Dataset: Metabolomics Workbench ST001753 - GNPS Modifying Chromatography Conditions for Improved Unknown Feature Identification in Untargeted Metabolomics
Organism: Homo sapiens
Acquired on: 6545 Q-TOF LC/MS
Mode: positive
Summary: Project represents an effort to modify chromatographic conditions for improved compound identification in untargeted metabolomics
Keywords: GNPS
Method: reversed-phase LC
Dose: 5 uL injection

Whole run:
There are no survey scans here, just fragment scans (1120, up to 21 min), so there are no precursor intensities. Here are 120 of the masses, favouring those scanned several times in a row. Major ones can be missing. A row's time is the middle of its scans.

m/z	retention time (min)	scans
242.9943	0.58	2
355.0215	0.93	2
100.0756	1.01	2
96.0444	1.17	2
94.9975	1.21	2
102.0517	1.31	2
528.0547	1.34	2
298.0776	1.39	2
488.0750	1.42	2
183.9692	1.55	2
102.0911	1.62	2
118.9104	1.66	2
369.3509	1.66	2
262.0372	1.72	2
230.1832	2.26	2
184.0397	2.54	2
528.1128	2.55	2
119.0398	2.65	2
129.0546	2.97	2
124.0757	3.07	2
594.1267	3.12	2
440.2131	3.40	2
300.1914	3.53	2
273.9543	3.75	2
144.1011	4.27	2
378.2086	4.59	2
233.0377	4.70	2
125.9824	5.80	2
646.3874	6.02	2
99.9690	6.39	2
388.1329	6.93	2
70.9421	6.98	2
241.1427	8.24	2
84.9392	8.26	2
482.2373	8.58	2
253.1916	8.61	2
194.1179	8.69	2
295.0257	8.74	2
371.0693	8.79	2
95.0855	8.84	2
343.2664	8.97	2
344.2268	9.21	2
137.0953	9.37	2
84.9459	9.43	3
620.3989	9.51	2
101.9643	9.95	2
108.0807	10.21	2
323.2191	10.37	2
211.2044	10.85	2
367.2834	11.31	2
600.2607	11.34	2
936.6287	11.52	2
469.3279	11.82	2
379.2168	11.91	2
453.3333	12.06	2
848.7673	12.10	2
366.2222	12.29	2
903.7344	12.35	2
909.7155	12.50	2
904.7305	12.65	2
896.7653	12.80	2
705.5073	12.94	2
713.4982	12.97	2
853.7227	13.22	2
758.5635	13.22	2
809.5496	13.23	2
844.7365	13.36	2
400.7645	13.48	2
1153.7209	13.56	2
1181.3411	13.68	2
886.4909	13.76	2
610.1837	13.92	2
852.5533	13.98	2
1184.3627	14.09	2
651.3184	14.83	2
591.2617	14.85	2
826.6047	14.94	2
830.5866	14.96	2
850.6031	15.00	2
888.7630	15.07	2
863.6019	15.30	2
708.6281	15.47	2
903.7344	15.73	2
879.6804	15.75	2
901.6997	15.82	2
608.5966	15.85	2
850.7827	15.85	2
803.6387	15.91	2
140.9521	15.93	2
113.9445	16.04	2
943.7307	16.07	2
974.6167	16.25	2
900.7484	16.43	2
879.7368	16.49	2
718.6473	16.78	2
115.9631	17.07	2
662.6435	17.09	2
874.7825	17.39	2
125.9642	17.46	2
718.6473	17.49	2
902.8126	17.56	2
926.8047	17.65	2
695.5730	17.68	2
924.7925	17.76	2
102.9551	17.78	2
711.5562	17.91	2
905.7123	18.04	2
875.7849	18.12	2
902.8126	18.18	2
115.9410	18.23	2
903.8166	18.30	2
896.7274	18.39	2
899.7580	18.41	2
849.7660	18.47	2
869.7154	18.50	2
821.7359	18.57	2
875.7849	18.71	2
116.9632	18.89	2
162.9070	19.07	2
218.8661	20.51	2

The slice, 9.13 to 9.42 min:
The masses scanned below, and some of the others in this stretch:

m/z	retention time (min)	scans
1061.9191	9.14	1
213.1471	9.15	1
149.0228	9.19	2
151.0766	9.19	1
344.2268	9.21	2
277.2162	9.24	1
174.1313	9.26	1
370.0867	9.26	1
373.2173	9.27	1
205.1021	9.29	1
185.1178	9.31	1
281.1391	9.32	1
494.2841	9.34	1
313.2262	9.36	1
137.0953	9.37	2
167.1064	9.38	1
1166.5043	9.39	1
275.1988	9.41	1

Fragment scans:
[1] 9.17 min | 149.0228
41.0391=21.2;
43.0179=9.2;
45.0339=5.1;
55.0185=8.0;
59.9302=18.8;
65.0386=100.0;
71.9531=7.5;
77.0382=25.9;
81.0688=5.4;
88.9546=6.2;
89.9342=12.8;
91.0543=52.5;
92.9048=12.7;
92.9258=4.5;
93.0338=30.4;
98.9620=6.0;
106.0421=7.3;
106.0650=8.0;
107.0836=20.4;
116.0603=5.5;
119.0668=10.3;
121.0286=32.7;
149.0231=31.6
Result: The ion is C8H5O3+.
Peak assignments:
65.0386 C5H5+ (loss of C3O3)
77.0382 C6H5+ (loss of C2O3)
93.0338 C6H5O+ (loss of C2O2)
121.0286 C7H5O2+ (loss of CO)
149.0231 C8H5O3+ (precursor)

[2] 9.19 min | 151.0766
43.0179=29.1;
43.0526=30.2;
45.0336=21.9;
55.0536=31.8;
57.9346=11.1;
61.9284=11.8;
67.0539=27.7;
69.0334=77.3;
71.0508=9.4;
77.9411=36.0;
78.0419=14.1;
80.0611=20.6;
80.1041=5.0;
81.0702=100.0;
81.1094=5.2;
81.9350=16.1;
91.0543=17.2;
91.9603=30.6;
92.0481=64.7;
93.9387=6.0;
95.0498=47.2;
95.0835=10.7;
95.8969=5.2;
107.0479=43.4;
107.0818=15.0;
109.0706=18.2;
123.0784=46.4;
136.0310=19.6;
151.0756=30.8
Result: Losses from the precursor: C2H4O2 to 91.0543. Small ions: 95.0498 C6H7O+, 91.0543 C7H7+, 81.0702 C6H9+, 67.0539 C5H7+, 55.0536 C4H7+, 45.0336 C2H5O+, 43.0179 C2H3O+.

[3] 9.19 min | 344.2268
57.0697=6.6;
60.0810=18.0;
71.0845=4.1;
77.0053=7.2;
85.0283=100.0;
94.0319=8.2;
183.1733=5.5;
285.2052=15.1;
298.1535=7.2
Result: Small ions: 85.0283 C4H5O2+, 60.0810 C3H10N+, 57.0697 C4H9+. Candidate ion formulas, none certain: C18H34NO3S+, score 0.41.

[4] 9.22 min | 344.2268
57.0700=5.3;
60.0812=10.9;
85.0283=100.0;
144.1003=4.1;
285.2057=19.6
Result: Small ions: 85.0283 C4H5O2+, 60.0812 C3H10N+, 57.0700 C4H9+. Candidate ion formulas, none certain: C18H34NO3S+, score 0.29.

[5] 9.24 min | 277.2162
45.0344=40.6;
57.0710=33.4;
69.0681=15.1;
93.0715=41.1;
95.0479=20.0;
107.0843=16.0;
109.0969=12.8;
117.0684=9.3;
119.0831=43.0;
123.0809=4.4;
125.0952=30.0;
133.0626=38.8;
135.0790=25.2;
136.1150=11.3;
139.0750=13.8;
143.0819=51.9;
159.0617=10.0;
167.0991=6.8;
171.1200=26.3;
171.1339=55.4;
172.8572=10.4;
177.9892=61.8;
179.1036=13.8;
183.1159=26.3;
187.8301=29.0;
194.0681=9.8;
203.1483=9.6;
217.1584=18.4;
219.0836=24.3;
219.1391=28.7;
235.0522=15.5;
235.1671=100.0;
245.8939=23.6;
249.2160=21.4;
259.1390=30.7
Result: Ion C18H29O2+, likely [M+H]+ of C18H28O2; structure open. Much of the strong signal is not assigned to this ion.

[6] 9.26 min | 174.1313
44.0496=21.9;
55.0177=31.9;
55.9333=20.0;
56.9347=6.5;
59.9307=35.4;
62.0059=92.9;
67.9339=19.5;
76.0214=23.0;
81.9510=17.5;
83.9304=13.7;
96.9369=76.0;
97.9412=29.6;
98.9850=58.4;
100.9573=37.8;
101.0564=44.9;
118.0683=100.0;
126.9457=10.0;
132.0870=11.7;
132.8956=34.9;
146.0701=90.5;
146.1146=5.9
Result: Losses from the precursor: C4H8 to 118.0683. Small ions: 44.0496 C2H6N+.

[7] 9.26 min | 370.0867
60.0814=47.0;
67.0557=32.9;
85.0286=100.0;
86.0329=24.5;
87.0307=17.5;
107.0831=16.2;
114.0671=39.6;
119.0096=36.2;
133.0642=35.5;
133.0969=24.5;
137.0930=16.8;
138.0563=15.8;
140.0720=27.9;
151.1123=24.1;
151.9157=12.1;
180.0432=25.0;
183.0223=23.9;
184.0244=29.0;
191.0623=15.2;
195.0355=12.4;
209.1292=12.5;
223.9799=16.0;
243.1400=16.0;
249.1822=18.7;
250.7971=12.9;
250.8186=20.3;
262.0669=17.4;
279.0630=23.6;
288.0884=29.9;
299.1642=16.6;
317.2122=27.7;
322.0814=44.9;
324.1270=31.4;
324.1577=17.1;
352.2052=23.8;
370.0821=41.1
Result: Losses from the precursor: CH4S to 322.0814. Small ions: 151.1123 C10H15O+, 85.0286 C4H5O2+, 60.0814 C3H10N+. Candidate ion formulas, none certain: C15H17FN3O5S+, score 0.12.

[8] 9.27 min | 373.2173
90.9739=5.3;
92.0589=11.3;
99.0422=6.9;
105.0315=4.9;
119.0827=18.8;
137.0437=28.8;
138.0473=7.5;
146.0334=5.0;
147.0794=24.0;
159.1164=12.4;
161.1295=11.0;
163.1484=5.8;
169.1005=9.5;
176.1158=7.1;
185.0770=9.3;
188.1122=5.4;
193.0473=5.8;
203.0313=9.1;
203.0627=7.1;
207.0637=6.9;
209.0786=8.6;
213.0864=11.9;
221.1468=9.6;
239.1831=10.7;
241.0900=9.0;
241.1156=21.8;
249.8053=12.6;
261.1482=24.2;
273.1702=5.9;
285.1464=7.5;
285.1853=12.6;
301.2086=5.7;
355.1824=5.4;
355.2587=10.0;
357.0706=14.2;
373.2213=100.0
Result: Small ions: 163.1484 C12H19+, 159.1164 C12H15+.

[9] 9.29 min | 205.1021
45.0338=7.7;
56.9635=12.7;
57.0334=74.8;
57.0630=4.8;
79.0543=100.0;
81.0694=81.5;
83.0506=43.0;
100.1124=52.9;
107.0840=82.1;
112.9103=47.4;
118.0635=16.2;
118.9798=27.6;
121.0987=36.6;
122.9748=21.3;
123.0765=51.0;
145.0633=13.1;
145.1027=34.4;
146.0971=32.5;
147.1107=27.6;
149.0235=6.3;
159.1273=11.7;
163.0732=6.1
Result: Small ions: 100.1124 C6H14N+, 81.0694 C6H9+, 57.0334 C3H5O+, 45.0338 C2H5O+.

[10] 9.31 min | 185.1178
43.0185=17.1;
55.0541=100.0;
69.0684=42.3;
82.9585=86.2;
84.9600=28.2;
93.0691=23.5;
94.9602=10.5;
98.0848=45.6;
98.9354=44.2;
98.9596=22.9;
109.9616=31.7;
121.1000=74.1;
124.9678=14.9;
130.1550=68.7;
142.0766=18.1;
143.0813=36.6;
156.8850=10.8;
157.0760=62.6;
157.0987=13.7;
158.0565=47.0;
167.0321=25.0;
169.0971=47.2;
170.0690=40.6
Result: Ion C10H17O3+, likely [M+H]+ of C10H16O3; structure open. Much of the strong signal is not assigned to this ion.

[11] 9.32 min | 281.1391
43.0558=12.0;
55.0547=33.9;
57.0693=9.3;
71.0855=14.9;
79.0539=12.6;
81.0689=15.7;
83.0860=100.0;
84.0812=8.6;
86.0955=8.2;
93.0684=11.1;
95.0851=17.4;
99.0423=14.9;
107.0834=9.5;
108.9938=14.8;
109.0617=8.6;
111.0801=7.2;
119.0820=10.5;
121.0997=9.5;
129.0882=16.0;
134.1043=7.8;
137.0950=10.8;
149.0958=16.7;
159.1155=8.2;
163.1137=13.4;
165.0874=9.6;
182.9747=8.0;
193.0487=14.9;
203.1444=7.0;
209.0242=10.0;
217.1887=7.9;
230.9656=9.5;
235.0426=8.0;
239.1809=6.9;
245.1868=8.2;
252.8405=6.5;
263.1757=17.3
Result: Ion C15H21O5+, likely [M+H]+ of C15H20O5; structure open.
Peak assignments:
55.0547 C4H7+
57.0693 C4H9+
71.0855 C5H11+
79.0539 C6H7+
81.0689 C6H9+
83.0860 C6H11+ (loss of C9H10O5)
95.0851 C7H11+ (loss of C8H10O5)
111.0801 C7H11O+ (loss of C8H10O4)
137.0950 C9H13O+ (loss of C6H8O4)
149.0958 C10H13O+ (loss of C5H8O4)
159.1155 C12H15+ (loss of C3H6O5)
193.0487 C10H9O4+ (loss of C5H12O)

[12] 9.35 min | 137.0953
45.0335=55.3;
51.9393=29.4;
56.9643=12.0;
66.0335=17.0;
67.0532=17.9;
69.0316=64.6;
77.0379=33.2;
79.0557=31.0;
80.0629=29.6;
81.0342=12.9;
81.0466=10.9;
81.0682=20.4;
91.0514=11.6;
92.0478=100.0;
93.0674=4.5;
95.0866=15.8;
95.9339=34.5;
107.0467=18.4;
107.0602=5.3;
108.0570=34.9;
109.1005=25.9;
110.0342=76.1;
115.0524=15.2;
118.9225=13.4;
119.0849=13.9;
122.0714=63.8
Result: Ion formula probably C9H13O+. May be an in-source fragment. Much of the strong signal is not assigned to this ion.

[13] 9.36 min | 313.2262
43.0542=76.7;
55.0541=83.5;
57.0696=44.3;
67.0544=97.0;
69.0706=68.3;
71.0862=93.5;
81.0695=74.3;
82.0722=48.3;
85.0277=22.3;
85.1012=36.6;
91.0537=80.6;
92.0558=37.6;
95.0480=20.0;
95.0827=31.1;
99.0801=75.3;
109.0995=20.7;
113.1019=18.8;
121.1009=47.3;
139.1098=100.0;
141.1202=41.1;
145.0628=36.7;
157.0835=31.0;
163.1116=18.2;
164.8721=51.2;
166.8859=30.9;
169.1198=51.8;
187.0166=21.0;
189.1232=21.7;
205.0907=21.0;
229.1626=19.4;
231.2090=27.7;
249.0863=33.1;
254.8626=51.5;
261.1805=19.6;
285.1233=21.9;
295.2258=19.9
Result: Small ions: 121.1009 C9H13+, 91.0537 C7H7+, 85.1012 C6H13+, 81.0695 C6H9+, 71.0862 C5H11+, 69.0706 C5H9+, 67.0544 C5H7+, 57.0696 C4H9+, 55.0541 C4H7+, 43.0542 C3H7+.

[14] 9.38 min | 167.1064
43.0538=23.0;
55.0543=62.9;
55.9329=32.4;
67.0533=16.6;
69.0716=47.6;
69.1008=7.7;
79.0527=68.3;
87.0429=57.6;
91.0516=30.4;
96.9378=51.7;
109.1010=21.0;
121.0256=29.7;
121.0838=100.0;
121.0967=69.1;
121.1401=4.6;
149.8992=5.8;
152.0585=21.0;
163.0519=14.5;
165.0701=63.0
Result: Ion formula probably C10H15O2+. Much of the strong signal is not assigned to this ion.

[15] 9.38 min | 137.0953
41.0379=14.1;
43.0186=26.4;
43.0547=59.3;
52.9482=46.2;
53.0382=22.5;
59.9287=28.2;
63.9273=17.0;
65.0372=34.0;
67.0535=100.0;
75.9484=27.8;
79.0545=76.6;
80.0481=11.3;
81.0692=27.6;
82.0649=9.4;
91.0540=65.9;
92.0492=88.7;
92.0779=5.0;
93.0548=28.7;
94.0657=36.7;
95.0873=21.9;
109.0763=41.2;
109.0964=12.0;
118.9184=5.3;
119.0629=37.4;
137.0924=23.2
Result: Ion formula probably C9H13O+.

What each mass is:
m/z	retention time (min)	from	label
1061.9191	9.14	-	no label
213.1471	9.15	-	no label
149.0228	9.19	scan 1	C8H5O3+
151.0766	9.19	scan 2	no label
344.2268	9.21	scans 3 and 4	no label
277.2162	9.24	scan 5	probably C18H28O2 [M+H]+ (the spectrum may be mixed)
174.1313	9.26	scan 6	no label
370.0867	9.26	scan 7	no label
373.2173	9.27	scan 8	no label
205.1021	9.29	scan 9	no label
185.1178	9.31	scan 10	probably C10H16O3 [M+H]+ (the spectrum may be mixed)
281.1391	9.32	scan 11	probably C15H20O5 [M+H]+
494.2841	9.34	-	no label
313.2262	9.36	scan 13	no label
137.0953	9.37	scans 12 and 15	tentatively C9H13O+ (the spectrum may be mixed)
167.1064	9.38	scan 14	tentatively C10H15O2+ (the spectrum may be mixed)
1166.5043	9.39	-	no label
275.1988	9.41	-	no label